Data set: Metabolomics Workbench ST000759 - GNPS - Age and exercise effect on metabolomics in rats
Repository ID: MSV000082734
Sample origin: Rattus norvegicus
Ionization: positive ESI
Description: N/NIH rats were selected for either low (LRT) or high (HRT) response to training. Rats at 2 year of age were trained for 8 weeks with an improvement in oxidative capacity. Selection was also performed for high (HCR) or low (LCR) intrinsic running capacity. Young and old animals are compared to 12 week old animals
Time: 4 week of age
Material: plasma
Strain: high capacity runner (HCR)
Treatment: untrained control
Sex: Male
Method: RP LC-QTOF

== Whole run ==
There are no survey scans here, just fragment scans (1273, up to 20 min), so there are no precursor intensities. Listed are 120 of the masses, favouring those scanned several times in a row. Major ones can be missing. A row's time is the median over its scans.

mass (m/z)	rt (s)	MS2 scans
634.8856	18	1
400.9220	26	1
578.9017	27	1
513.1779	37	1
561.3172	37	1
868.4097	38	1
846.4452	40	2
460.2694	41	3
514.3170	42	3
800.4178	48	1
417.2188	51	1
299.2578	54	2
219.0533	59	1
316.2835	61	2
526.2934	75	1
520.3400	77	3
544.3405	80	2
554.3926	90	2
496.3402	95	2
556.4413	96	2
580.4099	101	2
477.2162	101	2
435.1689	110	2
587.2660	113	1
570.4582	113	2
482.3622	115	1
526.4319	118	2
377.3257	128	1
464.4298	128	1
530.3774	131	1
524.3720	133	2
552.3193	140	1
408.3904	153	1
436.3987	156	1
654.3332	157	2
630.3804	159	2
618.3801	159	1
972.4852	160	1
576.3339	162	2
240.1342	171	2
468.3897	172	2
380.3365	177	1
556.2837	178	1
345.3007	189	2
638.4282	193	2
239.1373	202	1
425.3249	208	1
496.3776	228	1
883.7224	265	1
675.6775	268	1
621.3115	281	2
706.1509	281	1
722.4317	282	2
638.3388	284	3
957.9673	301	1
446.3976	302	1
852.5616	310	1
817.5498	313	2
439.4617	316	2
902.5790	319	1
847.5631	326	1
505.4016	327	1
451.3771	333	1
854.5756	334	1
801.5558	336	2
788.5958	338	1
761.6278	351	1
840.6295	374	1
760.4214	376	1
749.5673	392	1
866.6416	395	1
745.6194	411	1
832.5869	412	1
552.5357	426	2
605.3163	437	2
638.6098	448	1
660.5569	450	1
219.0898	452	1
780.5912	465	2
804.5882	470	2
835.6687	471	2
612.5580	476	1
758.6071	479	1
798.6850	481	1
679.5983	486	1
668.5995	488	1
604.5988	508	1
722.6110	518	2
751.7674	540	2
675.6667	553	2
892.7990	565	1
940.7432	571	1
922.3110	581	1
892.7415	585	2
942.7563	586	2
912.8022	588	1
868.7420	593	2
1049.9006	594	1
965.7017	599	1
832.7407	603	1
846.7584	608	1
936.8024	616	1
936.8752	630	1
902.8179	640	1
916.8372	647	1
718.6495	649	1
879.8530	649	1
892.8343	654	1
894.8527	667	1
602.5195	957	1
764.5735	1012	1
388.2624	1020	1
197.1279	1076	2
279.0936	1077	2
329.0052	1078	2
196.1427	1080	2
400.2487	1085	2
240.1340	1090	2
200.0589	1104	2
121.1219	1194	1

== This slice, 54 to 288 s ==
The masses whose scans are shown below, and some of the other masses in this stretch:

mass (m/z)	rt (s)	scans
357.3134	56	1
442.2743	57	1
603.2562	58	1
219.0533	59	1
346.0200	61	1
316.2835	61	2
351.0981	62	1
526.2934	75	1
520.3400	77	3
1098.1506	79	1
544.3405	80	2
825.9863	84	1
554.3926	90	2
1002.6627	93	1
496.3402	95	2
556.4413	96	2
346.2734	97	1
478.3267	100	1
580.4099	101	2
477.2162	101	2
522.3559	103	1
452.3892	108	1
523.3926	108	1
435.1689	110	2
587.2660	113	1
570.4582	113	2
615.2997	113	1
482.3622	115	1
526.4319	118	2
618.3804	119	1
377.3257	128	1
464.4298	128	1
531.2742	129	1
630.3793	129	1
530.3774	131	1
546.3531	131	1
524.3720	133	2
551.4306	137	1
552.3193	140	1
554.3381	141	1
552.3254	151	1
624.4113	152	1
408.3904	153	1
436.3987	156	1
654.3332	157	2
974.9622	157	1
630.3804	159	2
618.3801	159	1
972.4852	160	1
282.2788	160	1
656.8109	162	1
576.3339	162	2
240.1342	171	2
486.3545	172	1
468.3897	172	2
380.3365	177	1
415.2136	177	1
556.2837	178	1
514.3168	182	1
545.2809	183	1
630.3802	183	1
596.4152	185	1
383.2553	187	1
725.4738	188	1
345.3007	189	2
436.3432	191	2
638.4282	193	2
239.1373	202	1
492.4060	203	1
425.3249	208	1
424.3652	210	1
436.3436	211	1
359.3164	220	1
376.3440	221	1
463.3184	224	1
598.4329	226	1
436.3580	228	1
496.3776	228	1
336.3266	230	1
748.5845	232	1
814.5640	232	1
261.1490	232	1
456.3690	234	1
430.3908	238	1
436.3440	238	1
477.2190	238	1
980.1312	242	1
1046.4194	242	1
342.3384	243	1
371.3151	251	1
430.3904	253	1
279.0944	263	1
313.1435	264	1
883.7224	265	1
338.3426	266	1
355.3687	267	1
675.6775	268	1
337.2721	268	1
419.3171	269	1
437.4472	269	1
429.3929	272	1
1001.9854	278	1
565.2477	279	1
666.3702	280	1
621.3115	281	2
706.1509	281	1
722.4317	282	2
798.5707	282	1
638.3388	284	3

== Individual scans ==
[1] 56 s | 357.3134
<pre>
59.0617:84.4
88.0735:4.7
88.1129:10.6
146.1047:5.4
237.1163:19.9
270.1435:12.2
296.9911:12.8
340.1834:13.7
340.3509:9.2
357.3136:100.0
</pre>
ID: Ion formula probably C20H41N2O3+. Another ion of the same compound would help confirm this.

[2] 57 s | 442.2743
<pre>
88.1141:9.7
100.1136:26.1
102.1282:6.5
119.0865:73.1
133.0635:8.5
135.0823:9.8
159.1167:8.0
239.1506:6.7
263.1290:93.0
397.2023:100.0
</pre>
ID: Small ions: 159.1167 C12H15+, 119.0865 C9H11+, 102.1282 C6H16N+.

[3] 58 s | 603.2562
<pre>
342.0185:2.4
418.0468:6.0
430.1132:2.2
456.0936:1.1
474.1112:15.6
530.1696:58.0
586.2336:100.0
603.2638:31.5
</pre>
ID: Tentative formulas, best first: C32H39F3N2O4P+, score 0.14.

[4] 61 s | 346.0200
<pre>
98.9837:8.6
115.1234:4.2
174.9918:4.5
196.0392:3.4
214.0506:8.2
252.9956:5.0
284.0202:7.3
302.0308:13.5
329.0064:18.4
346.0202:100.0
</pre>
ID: Mass differences fit CO2 to 302.0308. Small ions: 115.1234 C6H15N2+.

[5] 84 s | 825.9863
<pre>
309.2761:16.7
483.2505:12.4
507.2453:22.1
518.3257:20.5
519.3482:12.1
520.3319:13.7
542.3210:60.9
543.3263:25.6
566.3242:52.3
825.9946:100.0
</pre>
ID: No confident match or formula.

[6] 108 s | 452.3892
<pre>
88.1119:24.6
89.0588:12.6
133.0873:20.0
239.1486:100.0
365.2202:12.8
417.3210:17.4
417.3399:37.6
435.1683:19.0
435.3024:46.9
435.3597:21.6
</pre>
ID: Mass differences fit NH3 to 435.3597. Small ions: 89.0588 C4H9O2+, 88.1119 C5H14N+.

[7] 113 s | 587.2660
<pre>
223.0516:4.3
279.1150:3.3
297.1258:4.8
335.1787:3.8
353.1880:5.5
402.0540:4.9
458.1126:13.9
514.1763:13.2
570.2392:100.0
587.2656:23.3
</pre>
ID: Ion formula probably C36H35N4O4+.
Peaks:
m/z 587.2656 precursor
m/z 570.2392 C36H32N3O4+ loss of NH3
m/z 514.1763 C32H24N3O4+ loss of C4H11N
m/z 458.1126 C28H16N3O4+
m/z 223.0516 C13H7N2O2+

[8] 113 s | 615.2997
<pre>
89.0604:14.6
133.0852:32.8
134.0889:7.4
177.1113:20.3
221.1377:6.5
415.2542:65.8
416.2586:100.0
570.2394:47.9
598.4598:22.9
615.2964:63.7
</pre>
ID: Mass differences fit C2H7N to 570.2394. Small ions: 89.0604 C4H9O2+.

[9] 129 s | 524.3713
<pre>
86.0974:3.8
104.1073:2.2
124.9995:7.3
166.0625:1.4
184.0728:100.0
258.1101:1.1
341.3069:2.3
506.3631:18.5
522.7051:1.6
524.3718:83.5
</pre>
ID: [M+H]+ of LPC 18:0, C26H54NO7P (rule-based lipid annotation).
Peaks:
m/z 524.3718 precursor
m/z 506.3631 C26H53NO6P+ loss of H2O
m/z 184.0728 C5H15NO4P+
m/z 124.9995 C2H6O4P+

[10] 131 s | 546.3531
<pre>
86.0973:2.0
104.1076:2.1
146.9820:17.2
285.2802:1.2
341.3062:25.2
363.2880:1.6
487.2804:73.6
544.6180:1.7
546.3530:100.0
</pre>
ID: Elutes with scan 9, and the two masses fit one molecule, C26H54NO7P, as [M+H]+ there and [M+Na]+ here. Probably LPC 18:0, C26H54NO7P, as [M+Na]+.
Peaks:
m/z 546.3530 precursor
m/z 487.2804 C23H45NaO7P+ loss of C3H9N
m/z 341.3062 C21H41O3+
m/z 146.9820 C2H5NaO4P+

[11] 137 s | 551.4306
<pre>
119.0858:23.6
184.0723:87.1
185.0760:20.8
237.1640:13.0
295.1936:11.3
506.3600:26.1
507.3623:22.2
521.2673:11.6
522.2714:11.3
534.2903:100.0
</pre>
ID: Small ions: 119.0858 C9H11+.

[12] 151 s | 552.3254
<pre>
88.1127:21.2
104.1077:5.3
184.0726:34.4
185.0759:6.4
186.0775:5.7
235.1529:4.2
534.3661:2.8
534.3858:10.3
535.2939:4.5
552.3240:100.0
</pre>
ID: Small ions: 104.1077 C5H14NO+, 88.1127 C5H14N+. Commonly read as 104.1077 (choline), though other structures fit.

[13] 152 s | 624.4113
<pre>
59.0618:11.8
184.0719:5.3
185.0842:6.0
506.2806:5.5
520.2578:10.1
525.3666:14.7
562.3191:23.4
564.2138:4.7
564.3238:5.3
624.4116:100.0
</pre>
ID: Unknown.

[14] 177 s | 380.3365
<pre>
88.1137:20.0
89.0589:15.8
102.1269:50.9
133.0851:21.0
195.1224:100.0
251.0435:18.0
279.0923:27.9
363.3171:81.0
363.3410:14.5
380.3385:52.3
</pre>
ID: Small ions: 102.1269 C6H16N+, 89.0589 C4H9O2+. Commonly read as 89.0589 (polyethylene glycol unit), though other structures fit.

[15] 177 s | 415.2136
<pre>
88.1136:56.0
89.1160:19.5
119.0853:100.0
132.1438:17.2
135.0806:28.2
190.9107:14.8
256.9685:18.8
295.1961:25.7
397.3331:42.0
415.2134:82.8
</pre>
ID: Ion formula probably C24H31O6+.

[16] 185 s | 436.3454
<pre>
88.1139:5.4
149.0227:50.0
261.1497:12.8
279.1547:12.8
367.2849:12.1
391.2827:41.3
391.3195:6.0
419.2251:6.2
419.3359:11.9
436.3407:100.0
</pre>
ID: Ion formula probably C26H46NO4+. A better scan would help confirm this.
Peaks:
m/z 436.3407 precursor
m/z 391.3195 C25H43O3+ loss of CH3NO
m/z 391.2827 C24H39O4+ loss of C2H7N
m/z 367.2849 C22H39O4+ loss of C4H7N
m/z 149.0227 C8H5O3+
Possible structures for C26H42O4 [M+NH4]+ (probability):
Diisononyl phthalate, CC(C)CCCCCCOC(=O)c1ccccc1C(=O)OCCCCCCC(C)C (0.10)
none of these (0.90)

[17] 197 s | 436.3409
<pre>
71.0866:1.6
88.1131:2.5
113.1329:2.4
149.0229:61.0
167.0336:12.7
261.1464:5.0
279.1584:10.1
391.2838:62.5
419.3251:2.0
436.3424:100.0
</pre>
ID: C26H46NO4+; most likely C26H42O4 as [M+NH4]+. No structure assigned. Class: Benzene and substituted derivatives.
Peaks:
m/z 436.3424 precursor
m/z 391.2838 C24H39O4+ loss of C2H7N
m/z 279.1584 C16H23O4+
m/z 167.0336 C8H7O4+
m/z 149.0229 C8H5O3+

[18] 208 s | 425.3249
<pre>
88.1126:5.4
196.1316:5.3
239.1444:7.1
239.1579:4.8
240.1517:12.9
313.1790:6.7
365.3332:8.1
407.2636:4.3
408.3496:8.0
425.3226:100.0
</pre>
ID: Ion formula C23H46NaO5+; adduct and structure open. Another ion of the same compound would help confirm this.

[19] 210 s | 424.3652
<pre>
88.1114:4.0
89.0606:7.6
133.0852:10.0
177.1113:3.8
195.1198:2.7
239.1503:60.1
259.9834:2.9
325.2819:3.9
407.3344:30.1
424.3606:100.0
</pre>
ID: [M+NH4]+ of C22H46O6: Laureth-5, CCCCCCCCCCCCOCCOCCOCCOCCOCCO, or an isomer much like it. Class: Organooxygen compounds.
Peaks:
m/z 424.3606 precursor
m/z 407.3344 C22H47O6+ loss of NH3
m/z 239.1503 C10H23O6+
Possible structures for C22H46O6 [M+NH4]+ (probability):
Laureth-5, CCCCCCCCCCCCOCCOCCOCCOCCOCCO (0.38)
CCCCCCCCCCC(C)OCCOCCOCCOCCOCCO (0.04)
none of these (0.58)

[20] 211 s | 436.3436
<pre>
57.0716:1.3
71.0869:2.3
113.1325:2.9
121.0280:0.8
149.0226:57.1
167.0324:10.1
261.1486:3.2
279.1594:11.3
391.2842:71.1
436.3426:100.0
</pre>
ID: C26H46NO4+; most likely C26H42O4 as [M+NH4]+. No structure assigned. Class: Benzene and substituted derivatives.
Peaks:
m/z 436.3426 precursor
m/z 391.2842 C24H39O4+ loss of C2H7N
m/z 279.1594 C16H23O4+
m/z 149.0226 C8H5O3+
m/z 113.1325 C8H17+

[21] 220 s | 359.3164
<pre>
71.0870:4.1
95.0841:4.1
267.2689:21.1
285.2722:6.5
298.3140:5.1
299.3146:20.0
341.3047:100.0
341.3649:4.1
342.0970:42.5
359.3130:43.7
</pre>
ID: A weak lead: MG 18:0, C21H42O4, [M+H]+.
Peaks:
m/z 359.3130 precursor
m/z 341.3047 C21H41O3+ loss of H2O
m/z 267.2689 C18H35O+ loss of C3H8O3

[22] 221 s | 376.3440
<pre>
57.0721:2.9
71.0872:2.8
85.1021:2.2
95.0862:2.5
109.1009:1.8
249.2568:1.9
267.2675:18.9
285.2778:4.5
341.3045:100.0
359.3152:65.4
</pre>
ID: Comes out with scan 21, and together they fit one molecule, C21H42O4, as [M+H]+ there and [M+NH4]+ here. That would make the ion C21H46NO4+.
Peaks:
m/z 359.3152 C21H43O4+ loss of NH3
m/z 341.3045 C21H41O3+ loss of H2O + NH3
m/z 285.2778 C18H37O2+ loss of C3H9NO2
m/z 267.2675 C18H35O+

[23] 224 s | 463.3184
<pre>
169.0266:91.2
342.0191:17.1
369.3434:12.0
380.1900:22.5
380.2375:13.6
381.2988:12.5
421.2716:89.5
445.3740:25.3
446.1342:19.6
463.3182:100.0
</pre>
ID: Tentative formulas, best first: C24H48O6P+, score 0.45. Mass differences fit C3H6 to 421.2716.

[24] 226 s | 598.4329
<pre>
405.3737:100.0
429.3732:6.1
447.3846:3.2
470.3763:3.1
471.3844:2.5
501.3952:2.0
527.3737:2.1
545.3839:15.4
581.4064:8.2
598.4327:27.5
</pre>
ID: C33H60NO8+; most likely C33H56O8 as [M+NH4]+. No structure assigned.
Peaks:
m/z 598.4327 precursor
m/z 581.4064 C33H57O8+ loss of NH3
m/z 545.3839 C33H53O6+ loss of 2 H2O + NH3
m/z 429.3732 C29H49O2+
m/z 405.3737 C27H49O2+
Possible structures for C33H56O8 [M+NH4]+ (probability):
CCCCCCCCCCCCCCCCCCCCCc1cc(O)cc(OC2OC(C(=O)O)C(O)C(O)C2O)c1 (in silico) (0.21)
none of these (0.79)

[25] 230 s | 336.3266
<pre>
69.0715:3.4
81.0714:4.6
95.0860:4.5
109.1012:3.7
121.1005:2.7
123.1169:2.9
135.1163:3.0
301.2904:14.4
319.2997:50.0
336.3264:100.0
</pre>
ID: Ion formula C22H42NO+; adduct and structure open.
Peaks:
m/z 336.3264 precursor
m/z 319.2997 C22H39O+ loss of NH3
m/z 301.2904 C22H37+ loss of H2O + NH3
m/z 135.1163 C10H15+
m/z 123.1169 C9H15+
m/z 121.1005 C9H13+
m/z 109.1012 C8H13+
m/z 95.0860 C7H11+

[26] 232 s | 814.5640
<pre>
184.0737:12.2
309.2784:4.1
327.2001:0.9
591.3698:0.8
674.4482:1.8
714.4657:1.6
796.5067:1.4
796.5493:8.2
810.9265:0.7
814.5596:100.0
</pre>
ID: C44H81NO10P+; most likely C44H80NO10P as [M+H]+. No structure assigned. Class: Glycerophospholipids.
Peaks:
m/z 814.5596 precursor
m/z 796.5493 C44H79NO9P+ loss of H2O
m/z 714.4657 C38H69NO9P+
m/z 674.4482 C36H67O9P+•
m/z 591.3698 C30H56O9P+
m/z 309.2784 C20H37O2+
m/z 184.0737 C5H15NO4P+

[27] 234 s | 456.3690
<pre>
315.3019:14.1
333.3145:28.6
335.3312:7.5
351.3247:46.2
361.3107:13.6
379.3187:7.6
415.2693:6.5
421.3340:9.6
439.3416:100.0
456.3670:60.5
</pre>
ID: C26H50NO5+; most likely C26H46O5 as [M+NH4]+. No structure assigned.
Peaks:
m/z 456.3670 precursor
m/z 439.3416 C26H47O5+ loss of NH3
m/z 421.3340 C26H45O4+ loss of H2O + NH3
m/z 379.3187 C24H43O3+ loss of C2H7NO2
m/z 361.3107 C24H41O2+
m/z 351.3247 C23H43O2+
m/z 335.3312 C23H43O+
m/z 333.3145 C23H41O+
Possible structures for C26H46O5 [M+NH4]+ (probability):
CCCCCCCCCCCCCCCCCC=C1CC(CO)(COC(C)=O)OC1=O (0.46)
none of these (0.54)

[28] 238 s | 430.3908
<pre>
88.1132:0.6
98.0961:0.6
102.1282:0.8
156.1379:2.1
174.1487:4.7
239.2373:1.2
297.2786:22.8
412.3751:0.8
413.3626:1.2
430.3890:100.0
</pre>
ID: Ion formula C25H52NO4+; adduct and structure open. Class: Fatty Acyls.
Peaks:
m/z 430.3890 precursor
m/z 413.3626 C25H49O4+ loss of NH3
m/z 297.2786 C19H37O2+
m/z 239.2373 C16H31O+
m/z 174.1487 C9H20NO2+
m/z 156.1379 C9H18NO+

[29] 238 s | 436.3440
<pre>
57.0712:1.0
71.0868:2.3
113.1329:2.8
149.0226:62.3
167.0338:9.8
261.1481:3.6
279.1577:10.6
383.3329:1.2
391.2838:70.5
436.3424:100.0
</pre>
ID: C26H46NO4+; most likely C26H42O4 as [M+NH4]+. No structure assigned. Class: Benzene and substituted derivatives.
Peaks:
m/z 436.3424 precursor
m/z 391.2838 C24H39O4+ loss of C2H7N
m/z 279.1577 C16H23O4+
m/z 167.0338 C8H7O4+
m/z 149.0226 C8H5O3+
m/z 113.1329 C8H17+

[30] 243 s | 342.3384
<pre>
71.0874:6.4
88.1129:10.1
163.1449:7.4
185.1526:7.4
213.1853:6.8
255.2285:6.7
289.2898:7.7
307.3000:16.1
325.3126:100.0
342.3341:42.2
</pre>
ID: Ion formula C21H44NO2+; adduct and structure open.
Peaks:
m/z 342.3341 precursor
m/z 325.3126 C21H41O2+ loss of NH3
m/z 307.3000 C21H39O+ loss of H2O + NH3
m/z 289.2898 C21H37+ loss of 2 H2O + NH3
m/z 213.1853 C13H25O2+
m/z 185.1526 C11H21O2+
Possible structures for C21H40O2 [M+NH4]+ (probability):
10-[(1R,2S)-2-octylcyclopropyl]decanoic acid, CCCCCCCCC1CC1CCCCCCCCCC(=O)O (0.10)
none of these (0.90)

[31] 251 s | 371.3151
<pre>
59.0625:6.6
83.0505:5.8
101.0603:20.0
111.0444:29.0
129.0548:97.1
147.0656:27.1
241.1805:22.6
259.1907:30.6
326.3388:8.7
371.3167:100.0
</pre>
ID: [M+H]+ of Di(2-ethylhexyl) adipate (C22H42O4); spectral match. C(CC)(CCCC)COC(=O)CCCCC(=O)OCC(CC)CCCC.
Peaks:
m/z 371.3167 precursor
m/z 259.1907 C14H27O4+ from *OC(=O)CCCCC(=O)OCC(CC)CCCC
m/z 241.1805 C14H25O3+ from *C(=O)CCCCC(=O)OCC(CC)CCCC
m/z 147.0656 C6H11O4+
m/z 129.0548 C6H9O3+
m/z 111.0444 C6H7O2+
m/z 101.0603 C5H9O2+

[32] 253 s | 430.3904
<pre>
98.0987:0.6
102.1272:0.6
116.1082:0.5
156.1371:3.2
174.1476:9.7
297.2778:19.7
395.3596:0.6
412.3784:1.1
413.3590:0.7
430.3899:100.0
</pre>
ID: C25H52NO4+; most likely C25H51NO4 as [M+H]+. No structure assigned. Class: Fatty Acyls.
Peaks:
m/z 430.3899 precursor
m/z 412.3784 C25H50NO3+ loss of H2O
m/z 297.2778 C19H37O2+
m/z 174.1476 C9H20NO2+
Possible structures for C25H51NO4 [M+H]+ (probability):
CCCCCCCCCCCCCCCC(=O)OC(C)CN(CC(C)O)CC(C)O (in silico) (0.17)
none of these (0.83)

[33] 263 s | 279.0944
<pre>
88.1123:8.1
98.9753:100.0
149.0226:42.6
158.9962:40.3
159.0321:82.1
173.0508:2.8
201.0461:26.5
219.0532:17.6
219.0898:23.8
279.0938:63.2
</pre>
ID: Likely metal adduct ion.

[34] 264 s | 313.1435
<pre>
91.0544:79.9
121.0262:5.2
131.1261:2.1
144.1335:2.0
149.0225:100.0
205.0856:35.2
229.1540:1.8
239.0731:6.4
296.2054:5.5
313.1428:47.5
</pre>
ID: [M+H]+ of C19H20O4; probably Benzyl butyl phthalate, CCCCOC(=O)c1ccccc1C(=O)OCc1ccccc1 or a near isomer. Class: Benzene and substituted derivatives.
Peaks:
m/z 313.1428 precursor
m/z 205.0856 C12H13O3+
m/z 149.0225 C8H5O3+
m/z 91.0544 C7H7+
Possible structures for C19H20O4 [M+H]+ (probability):
Benzyl butyl phthalate, CCCCOC(=O)c1ccccc1C(=O)OCc1ccccc1 (0.45)
none of these (0.55)

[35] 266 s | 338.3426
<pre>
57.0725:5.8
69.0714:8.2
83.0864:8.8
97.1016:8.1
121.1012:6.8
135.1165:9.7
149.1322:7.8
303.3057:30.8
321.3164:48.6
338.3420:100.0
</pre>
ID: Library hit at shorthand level: FA 22:1 amide | C22H43NO | [M+H]+. The chain is known only by its carbons and double bonds. Class: fatty acid amide.
Peaks:
m/z 338.3420 precursor
m/z 321.3164 C22H41O+ loss of NH3
m/z 303.3057 C22H39+ loss of H2O + NH3
m/z 149.1322 C11H17+
m/z 135.1165 C10H15+
m/z 121.1012 C9H13+
m/z 97.1016 C7H13+
m/z 83.0864 C6H11+

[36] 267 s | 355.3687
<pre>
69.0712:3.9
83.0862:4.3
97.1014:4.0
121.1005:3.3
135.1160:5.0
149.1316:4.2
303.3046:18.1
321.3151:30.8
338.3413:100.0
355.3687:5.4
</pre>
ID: Comes out with scan 35, and the two masses fit one molecule, C22H43NO, as [M+H]+ there and [M+NH4]+ here. So this ion is probably C22H47N2O+.
Peaks:
m/z 355.3687 precursor
m/z 338.3413 C22H44NO+ loss of NH3
m/z 149.1316 C11H17+
m/z 135.1160 C10H15+
m/z 83.0862 C6H11+

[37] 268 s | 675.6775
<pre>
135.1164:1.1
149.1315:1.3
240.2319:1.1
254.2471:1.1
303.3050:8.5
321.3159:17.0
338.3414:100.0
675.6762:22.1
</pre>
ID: Appears at about the same time as scan 35, and together they fit one molecule, C22H43NO, as [M+H]+ there and [2M+H]+ here. So this ion is probably C44H87N2O2+.
Peaks:
m/z 675.6762 precursor
m/z 338.3414 C22H44NO+
m/z 321.3159 C22H41O+
m/z 303.3050 C22H39+

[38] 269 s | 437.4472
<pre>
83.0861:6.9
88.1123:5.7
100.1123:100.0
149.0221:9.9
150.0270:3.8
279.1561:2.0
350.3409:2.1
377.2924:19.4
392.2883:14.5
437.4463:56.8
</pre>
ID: C28H57N2O+; most likely C28H56N2O as [M+H]+. No structure assigned.
Peaks:
m/z 437.4463 precursor
m/z 100.1123 C6H14N+
m/z 88.1123 C5H14N+
m/z 83.0861 C6H11+

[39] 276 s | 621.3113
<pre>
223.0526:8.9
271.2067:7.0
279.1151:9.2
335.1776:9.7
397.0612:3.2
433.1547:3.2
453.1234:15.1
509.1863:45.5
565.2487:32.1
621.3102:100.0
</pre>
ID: C33H51O7P2+; most likely C33H50O7P2 as [M+H]+. No structure assigned. Class: Benzene and substituted derivatives.
Peaks:
m/z 621.3102 precursor
m/z 565.2487 C29H43O7P2+ loss of C4H8
m/z 509.1863 C25H35O7P2+
m/z 453.1234 C21H27O7P2+
m/z 433.1547 C19H31O7P2+
m/z 397.0612 C17H19O7P2+
m/z 271.2067 C19H27O+
m/z 223.0526 C11H12O3P+

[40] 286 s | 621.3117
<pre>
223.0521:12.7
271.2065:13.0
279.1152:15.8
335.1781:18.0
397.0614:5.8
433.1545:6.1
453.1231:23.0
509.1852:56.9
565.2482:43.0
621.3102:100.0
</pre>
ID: C33H51O7P2+; most likely C33H50O7P2 as [M+H]+. No structure assigned. Class: Benzene and substituted derivatives.
Peaks:
m/z 621.3102 precursor
m/z 565.2482 C29H43O7P2+ loss of C4H8
m/z 509.1852 C25H35O7P2+
m/z 453.1231 C21H27O7P2+
m/z 433.1545 C19H31O7P2+
m/z 397.0614 C17H19O7P2+
m/z 271.2065 C19H27O+
m/z 223.0521 C11H12O3P+

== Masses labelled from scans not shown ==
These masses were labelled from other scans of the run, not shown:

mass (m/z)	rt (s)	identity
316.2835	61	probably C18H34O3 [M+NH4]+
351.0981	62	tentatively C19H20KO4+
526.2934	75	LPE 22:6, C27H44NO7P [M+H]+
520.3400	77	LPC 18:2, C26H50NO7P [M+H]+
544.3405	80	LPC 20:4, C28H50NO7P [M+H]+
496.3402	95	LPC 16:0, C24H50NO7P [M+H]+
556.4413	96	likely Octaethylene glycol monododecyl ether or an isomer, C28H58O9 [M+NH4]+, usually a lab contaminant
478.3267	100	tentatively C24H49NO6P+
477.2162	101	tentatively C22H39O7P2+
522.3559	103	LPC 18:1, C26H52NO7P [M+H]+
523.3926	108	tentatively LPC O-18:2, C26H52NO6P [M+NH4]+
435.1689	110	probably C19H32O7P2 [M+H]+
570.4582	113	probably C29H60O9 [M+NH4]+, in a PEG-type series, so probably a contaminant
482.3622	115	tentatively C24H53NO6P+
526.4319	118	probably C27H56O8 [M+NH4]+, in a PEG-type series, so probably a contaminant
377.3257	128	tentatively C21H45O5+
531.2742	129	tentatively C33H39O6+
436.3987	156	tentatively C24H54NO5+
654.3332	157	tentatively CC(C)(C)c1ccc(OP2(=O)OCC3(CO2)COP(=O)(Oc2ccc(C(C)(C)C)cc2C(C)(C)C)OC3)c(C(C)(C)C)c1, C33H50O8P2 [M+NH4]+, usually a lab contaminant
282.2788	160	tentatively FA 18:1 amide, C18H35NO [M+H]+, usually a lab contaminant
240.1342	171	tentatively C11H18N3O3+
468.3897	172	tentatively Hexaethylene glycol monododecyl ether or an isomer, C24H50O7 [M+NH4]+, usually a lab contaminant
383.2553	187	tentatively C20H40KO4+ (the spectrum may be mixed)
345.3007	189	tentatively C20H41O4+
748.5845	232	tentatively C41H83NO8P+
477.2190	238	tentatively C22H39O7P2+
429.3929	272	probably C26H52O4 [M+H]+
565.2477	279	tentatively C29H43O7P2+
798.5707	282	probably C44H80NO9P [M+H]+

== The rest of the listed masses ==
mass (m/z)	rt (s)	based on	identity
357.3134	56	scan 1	tentatively C20H41N2O3+
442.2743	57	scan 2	unknown
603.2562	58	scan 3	unknown
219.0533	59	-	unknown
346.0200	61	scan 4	unknown
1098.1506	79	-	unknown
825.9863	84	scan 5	unknown
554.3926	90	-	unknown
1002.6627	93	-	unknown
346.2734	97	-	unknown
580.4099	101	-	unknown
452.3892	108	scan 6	unknown
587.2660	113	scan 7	tentatively C36H35N4O4+
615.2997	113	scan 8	unknown
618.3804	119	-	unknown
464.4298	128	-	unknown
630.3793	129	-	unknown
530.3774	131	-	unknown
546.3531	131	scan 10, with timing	probably [M+Na]+ of the molecule that gives 524.3720 (LPC 18:0)
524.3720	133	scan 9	LPC 18:0, C26H54NO7P [M+H]+
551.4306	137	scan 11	unknown
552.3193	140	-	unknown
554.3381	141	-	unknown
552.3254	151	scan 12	unknown
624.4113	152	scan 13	unknown
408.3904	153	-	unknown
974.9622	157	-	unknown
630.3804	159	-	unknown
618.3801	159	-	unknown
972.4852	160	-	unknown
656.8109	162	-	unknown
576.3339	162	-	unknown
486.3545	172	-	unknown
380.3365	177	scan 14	unknown
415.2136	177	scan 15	tentatively C24H31O6+
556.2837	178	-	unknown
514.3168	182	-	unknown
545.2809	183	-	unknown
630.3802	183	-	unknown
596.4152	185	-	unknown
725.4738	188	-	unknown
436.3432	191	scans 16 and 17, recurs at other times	probably C26H42O4 [M+NH4]+ (perhaps background, or a peak's tail)
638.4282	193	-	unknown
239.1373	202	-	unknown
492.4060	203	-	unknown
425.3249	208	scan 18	probably C23H46NaO5+
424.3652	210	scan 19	Laureth-5 or an isomer, C22H46O6 [M+NH4]+, usually a lab contaminant
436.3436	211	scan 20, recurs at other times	probably C26H42O4 [M+NH4]+ (perhaps background, or a peak's tail)
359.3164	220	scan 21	tentatively MG 18:0, C21H42O4 [M+H]+
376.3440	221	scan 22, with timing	probably [M+NH4]+ of the molecule that gives 359.3164 (tentatively MG 18:0)
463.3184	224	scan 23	unknown
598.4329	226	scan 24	probably C33H56O8 [M+NH4]+
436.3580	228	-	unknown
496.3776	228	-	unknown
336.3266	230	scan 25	C22H42NO+
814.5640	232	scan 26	probably C44H80NO10P [M+H]+
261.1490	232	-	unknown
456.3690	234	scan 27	probably C26H46O5 [M+NH4]+
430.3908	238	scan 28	C25H52NO4+
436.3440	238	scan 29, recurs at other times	probably C26H42O4 [M+NH4]+ (perhaps background, or a peak's tail)
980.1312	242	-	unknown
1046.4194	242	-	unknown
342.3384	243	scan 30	C21H44NO2+
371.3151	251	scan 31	putatively Di(2-ethylhexyl) adipate, C22H42O4 [M+H]+, usually a lab contaminant
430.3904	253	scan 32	probably C25H51NO4 [M+H]+
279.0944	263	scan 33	probably a metal adduct ion
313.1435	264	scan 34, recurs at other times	likely Benzyl butyl phthalate or an isomer, C19H20O4 [M+H]+, usually a lab contaminant (perhaps background, or a peak's tail)
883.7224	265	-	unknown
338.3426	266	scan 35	putatively FA 22:1 amide, C22H43NO [M+H]+, usually a lab contaminant
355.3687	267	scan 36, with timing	probably [M+NH4]+ of the molecule that gives 338.3426 (putatively FA 22:1 amide), usually a lab contaminant
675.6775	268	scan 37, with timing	probably [2M+H]+ of the molecule that gives 338.3426 (putatively FA 22:1 amide), usually a lab contaminant
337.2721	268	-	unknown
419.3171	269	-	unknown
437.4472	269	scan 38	probably C28H56N2O [M+H]+
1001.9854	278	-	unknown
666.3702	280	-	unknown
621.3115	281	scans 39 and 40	probably C33H50O7P2 [M+H]+
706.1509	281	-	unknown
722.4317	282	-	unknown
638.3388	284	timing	probably [M+NH4]+ of the molecule that gives 621.3115 (C33H50O7P2)

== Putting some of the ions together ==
- At 133 s, 2 masses probably come from one molecule, LPC 18:0 (C26H54NO7P): 524.3720 [M+H]+ and 546.3531 [M+Na]+.
- At 220 s, 2 masses probably come from one molecule, tentatively MG 18:0 (C21H42O4): 359.3164 [M+H]+ and 376.3440 [M+NH4]+.
- At 266 s, 3 masses probably come from one molecule, putatively FA 22:1 amide (C22H43NO), usually a lab contaminant: 338.3426 [M+H]+, 355.3687 [M+NH4]+ and 675.6775 [2M+H]+.
- At 281 s, 2 masses probably come from one molecule, C33H50O7P2: 621.3115 [M+H]+ and 638.3388 [M+NH4]+.